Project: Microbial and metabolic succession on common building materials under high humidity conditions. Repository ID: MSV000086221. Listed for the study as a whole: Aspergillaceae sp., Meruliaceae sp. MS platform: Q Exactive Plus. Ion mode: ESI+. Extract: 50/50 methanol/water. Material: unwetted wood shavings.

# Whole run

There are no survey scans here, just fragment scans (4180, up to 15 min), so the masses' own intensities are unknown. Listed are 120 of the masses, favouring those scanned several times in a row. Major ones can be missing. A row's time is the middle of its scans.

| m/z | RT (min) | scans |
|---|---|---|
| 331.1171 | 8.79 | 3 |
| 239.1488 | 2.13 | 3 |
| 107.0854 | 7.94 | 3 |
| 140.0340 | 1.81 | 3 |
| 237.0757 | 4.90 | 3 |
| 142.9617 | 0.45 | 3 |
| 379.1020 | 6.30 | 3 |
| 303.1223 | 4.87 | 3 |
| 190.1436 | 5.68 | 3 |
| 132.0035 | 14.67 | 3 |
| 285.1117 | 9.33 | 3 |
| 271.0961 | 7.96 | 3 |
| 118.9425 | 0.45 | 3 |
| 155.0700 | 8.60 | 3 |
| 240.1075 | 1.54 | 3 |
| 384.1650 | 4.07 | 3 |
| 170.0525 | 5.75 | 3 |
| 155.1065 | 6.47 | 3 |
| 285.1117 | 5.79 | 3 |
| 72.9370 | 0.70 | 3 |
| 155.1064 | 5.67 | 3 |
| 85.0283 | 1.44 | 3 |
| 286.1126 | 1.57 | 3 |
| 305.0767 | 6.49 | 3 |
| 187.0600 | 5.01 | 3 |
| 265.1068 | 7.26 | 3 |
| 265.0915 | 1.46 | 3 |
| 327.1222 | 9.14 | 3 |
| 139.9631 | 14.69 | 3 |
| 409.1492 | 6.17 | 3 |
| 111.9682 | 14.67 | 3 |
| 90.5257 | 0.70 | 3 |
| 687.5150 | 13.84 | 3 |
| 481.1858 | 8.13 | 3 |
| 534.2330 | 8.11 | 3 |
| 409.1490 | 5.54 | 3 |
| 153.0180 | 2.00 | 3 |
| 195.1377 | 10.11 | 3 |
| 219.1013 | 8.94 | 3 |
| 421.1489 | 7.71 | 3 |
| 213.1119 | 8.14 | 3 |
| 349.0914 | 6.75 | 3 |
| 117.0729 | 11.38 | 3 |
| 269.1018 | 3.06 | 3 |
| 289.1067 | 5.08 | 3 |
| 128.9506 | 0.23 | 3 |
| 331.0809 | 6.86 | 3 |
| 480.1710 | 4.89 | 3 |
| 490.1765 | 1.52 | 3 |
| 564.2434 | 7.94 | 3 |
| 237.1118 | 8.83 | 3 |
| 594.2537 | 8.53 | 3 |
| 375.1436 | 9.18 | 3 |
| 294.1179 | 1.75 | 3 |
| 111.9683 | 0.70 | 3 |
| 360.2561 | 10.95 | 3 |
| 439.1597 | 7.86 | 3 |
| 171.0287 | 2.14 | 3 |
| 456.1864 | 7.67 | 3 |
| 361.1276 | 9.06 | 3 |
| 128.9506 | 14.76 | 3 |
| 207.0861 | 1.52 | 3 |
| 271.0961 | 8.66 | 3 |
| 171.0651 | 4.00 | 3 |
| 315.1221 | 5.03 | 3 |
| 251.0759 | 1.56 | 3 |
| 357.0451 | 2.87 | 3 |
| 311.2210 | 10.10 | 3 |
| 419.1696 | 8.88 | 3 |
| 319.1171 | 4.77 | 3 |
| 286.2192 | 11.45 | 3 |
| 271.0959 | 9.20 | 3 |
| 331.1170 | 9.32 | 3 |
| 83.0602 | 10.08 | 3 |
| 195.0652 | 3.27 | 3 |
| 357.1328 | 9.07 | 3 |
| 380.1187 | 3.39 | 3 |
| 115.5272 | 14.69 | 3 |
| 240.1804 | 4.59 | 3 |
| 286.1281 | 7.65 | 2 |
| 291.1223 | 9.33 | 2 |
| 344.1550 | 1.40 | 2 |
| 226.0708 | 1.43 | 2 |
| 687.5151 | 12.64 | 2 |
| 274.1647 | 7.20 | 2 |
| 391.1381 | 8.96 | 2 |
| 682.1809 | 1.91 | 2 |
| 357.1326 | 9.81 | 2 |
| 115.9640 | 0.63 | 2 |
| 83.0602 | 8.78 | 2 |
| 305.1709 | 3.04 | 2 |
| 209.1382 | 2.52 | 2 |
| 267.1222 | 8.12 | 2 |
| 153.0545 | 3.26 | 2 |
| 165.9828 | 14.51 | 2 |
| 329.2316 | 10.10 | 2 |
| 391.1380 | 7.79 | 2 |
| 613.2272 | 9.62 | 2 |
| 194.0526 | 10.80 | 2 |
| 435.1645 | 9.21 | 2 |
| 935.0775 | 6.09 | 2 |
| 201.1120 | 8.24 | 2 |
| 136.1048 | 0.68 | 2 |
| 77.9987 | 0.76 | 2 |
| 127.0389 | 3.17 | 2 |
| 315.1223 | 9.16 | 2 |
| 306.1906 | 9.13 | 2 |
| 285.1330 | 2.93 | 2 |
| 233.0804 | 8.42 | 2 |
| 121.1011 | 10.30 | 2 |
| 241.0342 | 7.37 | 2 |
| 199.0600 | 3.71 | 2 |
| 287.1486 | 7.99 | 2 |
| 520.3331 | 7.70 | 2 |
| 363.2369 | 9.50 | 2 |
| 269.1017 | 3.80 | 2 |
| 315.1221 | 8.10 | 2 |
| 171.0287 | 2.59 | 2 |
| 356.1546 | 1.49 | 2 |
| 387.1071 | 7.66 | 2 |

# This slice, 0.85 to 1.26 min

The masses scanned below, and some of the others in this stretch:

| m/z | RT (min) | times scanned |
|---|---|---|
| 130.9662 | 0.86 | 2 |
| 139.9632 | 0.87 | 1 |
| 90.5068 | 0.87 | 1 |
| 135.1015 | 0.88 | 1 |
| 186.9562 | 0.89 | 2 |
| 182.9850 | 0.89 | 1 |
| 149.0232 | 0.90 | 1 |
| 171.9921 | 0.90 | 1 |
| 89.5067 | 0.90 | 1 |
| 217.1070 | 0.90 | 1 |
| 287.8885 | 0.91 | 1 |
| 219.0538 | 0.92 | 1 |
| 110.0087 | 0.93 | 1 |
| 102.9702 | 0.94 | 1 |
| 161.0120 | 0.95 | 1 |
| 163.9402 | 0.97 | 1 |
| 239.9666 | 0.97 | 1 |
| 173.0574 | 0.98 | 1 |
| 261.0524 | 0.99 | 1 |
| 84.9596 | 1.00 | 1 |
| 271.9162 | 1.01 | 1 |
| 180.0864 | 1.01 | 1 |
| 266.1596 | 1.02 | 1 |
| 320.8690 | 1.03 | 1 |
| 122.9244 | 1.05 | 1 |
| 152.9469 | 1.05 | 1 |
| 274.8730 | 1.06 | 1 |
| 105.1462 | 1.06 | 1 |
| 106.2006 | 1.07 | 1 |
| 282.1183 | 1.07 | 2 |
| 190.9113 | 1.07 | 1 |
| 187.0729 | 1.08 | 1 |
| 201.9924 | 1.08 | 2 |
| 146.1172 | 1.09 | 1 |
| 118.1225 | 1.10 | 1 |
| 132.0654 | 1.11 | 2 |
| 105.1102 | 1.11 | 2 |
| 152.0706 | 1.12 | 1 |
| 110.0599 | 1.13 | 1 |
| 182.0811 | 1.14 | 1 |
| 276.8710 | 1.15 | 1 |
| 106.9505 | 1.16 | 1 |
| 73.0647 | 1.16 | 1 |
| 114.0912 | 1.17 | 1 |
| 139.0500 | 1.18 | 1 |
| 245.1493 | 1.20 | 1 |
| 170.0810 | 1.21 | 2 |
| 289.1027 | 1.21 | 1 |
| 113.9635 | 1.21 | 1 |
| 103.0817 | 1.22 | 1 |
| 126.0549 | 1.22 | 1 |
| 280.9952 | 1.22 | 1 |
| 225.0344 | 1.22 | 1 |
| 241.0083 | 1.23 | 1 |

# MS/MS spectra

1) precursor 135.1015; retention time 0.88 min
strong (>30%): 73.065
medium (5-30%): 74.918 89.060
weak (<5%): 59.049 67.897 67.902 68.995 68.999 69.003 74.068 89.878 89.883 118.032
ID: [M+H]+ of C6H14O3, probably 2-(2-Ethoxyethoxy)ethanol, CCOCCOCCO. Likely class: Organooxygen compounds.
Peak assignments:
m/z 73.065 C4H9O+ from *CCOCC
m/z 89.060 C4H9O2+ loss of C2H6O
Ranked candidates for C6H14O3 [M+H]+:
2-(2-Ethoxyethoxy)ethanol, CCOCCOCCO: 80%
other: 20%

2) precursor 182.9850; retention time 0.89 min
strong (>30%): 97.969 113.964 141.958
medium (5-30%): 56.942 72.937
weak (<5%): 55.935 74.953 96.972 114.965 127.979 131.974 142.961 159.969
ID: Likely inorganic or metal-containing ion.

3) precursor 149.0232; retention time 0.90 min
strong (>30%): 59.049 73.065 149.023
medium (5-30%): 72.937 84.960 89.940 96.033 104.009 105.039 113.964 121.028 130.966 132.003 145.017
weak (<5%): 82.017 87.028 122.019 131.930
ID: The ion is C8H5O3+. May be an in-source fragment. Much of the strong signal is not assigned to this ion.

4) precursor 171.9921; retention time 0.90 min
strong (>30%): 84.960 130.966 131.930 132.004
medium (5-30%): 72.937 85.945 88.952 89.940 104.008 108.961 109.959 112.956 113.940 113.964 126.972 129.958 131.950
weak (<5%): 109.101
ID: Likely inorganic or metal-containing ion.

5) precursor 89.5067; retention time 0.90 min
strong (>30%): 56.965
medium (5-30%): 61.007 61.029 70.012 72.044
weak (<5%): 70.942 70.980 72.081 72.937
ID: Formula: undetermined. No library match.

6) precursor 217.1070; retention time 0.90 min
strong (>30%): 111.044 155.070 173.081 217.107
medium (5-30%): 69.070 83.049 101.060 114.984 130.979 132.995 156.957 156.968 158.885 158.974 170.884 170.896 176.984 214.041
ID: [M+H]+ of C10H16O5; a weak lead is Lactone G (AA-DEG), O=C1CCCCC(=O)OCCOCCO1 or something close to it.
Peak assignments:
m/z 69.070 C5H9+ loss of C5H8O5
m/z 83.049 C5H7O+ loss of C5H10O4
m/z 101.060 C5H9O2+ loss of C5H8O3
m/z 111.044 C6H7O2+ loss of C4H10O3
m/z 155.070 C8H11O3+ loss of C2H6O2
m/z 173.081 C8H13O4+ loss of C2H4O
m/z 217.107 precursor
Ranked candidates:
Lactone G (AA-DEG), O=C1CCCCC(=O)OCCOCCO1 as [M+H]+: 32%
bis(2-hydroxyethyl) hexanedioate, O=C(CCCCC(=O)OCCO)OCCO as [M+H-H2O]+: 7%
6-[2-(2-hydroxyethoxy)ethoxy]-6-oxohexanoic acid, O=C(O)CCCCC(=O)OCCOCCO as [M+H-H2O]+: 6%
other: 55%

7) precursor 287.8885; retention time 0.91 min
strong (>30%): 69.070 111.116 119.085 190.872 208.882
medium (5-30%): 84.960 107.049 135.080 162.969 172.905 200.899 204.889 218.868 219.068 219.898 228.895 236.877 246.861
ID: Likely inorganic or metal-containing ion. This scan alone may not settle the call.

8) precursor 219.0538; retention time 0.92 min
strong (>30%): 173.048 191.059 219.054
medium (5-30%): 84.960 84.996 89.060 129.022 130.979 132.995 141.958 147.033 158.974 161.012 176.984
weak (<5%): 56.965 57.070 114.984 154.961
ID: Likely calcium adduct ion: CaC8H14NO2Na+.

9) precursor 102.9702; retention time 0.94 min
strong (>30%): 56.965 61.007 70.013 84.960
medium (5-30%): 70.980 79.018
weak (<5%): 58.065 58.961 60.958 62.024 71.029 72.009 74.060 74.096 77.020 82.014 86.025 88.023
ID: Losses from the precursor: H2O to 84.960, CH2O2 to 56.965. Formula: undetermined. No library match.

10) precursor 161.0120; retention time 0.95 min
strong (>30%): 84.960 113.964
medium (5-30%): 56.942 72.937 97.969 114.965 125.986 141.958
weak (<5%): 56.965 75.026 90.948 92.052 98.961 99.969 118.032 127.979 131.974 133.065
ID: Likely inorganic or metal-containing ion.

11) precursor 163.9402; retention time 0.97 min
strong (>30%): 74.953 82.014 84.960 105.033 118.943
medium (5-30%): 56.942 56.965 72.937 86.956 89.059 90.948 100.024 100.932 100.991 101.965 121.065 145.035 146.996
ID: Formula: undetermined. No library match.

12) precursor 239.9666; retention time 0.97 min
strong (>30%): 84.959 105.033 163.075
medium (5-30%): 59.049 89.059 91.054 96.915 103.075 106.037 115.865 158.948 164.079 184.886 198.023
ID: Likely inorganic or metal-containing ion. This scan alone may not settle the call.

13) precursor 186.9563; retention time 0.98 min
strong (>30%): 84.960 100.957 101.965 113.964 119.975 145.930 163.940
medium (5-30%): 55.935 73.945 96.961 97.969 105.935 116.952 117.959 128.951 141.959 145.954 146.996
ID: Likely inorganic or metal-containing ion.

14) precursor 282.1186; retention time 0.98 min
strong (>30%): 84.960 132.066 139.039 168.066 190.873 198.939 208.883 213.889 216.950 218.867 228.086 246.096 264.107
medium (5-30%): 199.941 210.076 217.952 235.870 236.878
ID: Ion formula probably C10H20NO8+. Much of the strong signal is not assigned to this ion.

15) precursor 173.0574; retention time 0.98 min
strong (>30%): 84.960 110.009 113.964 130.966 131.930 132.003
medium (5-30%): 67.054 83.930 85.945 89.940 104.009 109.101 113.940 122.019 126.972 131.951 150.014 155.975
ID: Small ions: 67.054 C5H7+. Formula: undetermined. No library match.

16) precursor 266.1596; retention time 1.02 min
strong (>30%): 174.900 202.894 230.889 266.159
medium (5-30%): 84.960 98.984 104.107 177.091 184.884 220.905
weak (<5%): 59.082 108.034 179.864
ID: Losses from the precursor: C6H10O5 to 104.107. Small ions: 104.107 C5H14NO+. Formula: undetermined. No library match.

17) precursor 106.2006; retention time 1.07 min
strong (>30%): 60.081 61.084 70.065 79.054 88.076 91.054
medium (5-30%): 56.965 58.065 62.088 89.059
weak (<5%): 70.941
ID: Formula: undetermined. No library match.

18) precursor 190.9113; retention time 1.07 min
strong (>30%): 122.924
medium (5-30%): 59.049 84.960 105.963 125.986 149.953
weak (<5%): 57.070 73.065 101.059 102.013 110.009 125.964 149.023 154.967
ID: Likely inorganic or metal-containing ion.

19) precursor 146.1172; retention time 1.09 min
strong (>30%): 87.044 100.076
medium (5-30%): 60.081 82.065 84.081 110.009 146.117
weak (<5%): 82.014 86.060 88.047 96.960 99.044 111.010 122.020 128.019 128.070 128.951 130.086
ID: The ion is C7H16NO2+.
Peak assignments:
m/z 60.081 C3H10N+ loss of C4H6O2
m/z 82.065 C5H8N+
m/z 84.081 C5H10N+ loss of C2H6O2
m/z 87.044 C4H7O2+ loss of C3H9N
m/z 100.076 C5H10NO+ loss of C2H6O
m/z 146.117 precursor
Ranked candidates for C7H16NO2 [M]+:
Acetylcholine, CC(=O)OCC[N+](C)(C)C: 40%
Deoxycarnitine, C[N+](C)(C)CCCC(=O)O: 13%
other: 47%

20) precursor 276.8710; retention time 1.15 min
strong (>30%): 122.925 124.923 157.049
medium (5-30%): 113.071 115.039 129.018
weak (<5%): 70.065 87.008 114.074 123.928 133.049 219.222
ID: Formula: undetermined. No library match.

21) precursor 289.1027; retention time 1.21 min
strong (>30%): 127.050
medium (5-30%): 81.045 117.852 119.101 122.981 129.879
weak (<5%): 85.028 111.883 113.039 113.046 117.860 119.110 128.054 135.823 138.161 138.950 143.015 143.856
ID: Losses from the precursor: C6H10O5 to 127.050. Small ions: 127.050 C5H7N2O2+, 81.045 C4H5N2+. Tentative formulas, best first: C11H17N2O7+, score 0.12. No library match.

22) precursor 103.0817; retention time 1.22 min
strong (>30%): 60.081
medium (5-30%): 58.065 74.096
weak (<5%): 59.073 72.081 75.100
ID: Formula: undetermined. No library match.

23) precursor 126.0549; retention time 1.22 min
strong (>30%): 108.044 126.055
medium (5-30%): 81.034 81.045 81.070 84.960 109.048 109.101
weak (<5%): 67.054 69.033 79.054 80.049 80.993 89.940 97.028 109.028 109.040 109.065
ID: Ion C6H8NO2+, likely [M+H]+ of C6H7NO2; structure open.
Peak assignments:
m/z 81.034 C5H5O+ loss of CH3NO
m/z 108.044 C6H6NO+ loss of H2O
m/z 126.055 precursor
Ranked candidates for C6H7NO2 [M+H]+:
4-iminocyclohexa-1,5-diene-1,3-diol, N=C1C=CC(O)=CC1O: 12%
4-Aminocatechol, Nc1ccc(O)c(O)c1: 11%
2-aminobenzene-1,3-diol, Nc1c(O)cccc1O: 7%
3-aminobenzene-1,2-diol, Nc1cccc(O)c1O: 5%
aminohydroquinone, Nc1cc(O)ccc1O: 4%
other: 61%

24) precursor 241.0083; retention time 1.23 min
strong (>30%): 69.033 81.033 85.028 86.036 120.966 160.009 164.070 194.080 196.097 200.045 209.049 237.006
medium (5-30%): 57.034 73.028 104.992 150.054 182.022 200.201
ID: Small ions: 85.028 C4H5O2+. Formula: undetermined. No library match.

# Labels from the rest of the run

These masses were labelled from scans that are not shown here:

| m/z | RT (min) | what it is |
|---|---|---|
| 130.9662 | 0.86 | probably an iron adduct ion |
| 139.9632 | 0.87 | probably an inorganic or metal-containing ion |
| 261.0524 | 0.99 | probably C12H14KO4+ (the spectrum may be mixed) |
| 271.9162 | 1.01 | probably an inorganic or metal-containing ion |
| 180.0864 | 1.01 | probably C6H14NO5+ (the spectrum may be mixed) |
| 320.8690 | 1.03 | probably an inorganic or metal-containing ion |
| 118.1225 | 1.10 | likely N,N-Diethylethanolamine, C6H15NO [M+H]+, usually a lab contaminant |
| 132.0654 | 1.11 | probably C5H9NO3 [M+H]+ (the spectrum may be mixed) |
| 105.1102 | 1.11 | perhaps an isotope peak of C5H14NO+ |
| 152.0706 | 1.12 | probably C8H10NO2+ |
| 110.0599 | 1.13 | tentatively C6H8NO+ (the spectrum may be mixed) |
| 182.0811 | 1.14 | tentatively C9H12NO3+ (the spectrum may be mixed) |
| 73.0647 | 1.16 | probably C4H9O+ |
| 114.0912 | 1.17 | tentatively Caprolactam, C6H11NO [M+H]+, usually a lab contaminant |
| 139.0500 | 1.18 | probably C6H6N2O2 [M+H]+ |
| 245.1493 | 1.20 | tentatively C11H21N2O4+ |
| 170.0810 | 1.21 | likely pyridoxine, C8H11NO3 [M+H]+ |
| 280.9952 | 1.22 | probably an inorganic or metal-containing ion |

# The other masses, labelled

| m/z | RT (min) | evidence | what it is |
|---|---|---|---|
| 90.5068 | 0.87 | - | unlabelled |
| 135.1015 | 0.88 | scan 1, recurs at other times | likely 2-(2-Ethoxyethoxy)ethanol, C6H14O3 [M+H]+, usually a lab contaminant (perhaps background, or a peak's tail) |
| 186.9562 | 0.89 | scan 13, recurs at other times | probably an inorganic or metal-containing ion (perhaps background, or a peak's tail) |
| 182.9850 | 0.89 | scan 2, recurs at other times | probably an inorganic or metal-containing ion (perhaps background, or a peak's tail) |
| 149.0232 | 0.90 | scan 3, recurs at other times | probably C8H5O3+ (the spectrum may be mixed) (perhaps background, or a peak's tail) |
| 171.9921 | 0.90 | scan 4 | probably an inorganic or metal-containing ion |
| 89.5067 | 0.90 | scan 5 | unlabelled |
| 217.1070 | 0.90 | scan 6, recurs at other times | tentatively Lactone G (AA-DEG) or an isomer, C10H16O5 [M+H]+, usually a lab contaminant (perhaps background, or a peak's tail) |
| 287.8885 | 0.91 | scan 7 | probably an inorganic or metal-containing ion |
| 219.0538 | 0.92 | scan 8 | probably a calcium adduct ion |
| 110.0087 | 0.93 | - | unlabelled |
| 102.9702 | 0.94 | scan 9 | unlabelled |
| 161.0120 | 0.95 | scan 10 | probably an inorganic or metal-containing ion |
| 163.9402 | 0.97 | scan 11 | unlabelled |
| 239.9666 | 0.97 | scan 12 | probably an inorganic or metal-containing ion |
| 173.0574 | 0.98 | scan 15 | unlabelled |
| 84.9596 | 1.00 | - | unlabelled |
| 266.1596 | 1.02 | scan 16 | unlabelled |
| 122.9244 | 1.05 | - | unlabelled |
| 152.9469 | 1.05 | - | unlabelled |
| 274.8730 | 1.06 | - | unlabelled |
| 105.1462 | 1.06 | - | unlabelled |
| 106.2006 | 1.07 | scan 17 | unlabelled |
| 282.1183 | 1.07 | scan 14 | tentatively C10H20NO8+ (the spectrum may be mixed) |
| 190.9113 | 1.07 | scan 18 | probably an inorganic or metal-containing ion |
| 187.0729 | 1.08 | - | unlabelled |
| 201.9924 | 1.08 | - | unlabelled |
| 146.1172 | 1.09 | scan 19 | C7H16NO2+ |
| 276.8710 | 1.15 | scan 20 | unlabelled |
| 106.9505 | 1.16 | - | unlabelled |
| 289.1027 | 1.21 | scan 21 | unlabelled |
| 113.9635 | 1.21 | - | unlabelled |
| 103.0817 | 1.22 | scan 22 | unlabelled |
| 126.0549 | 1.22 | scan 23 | probably C6H7NO2 [M+H]+ |
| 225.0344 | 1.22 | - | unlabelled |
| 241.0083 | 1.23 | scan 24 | unlabelled |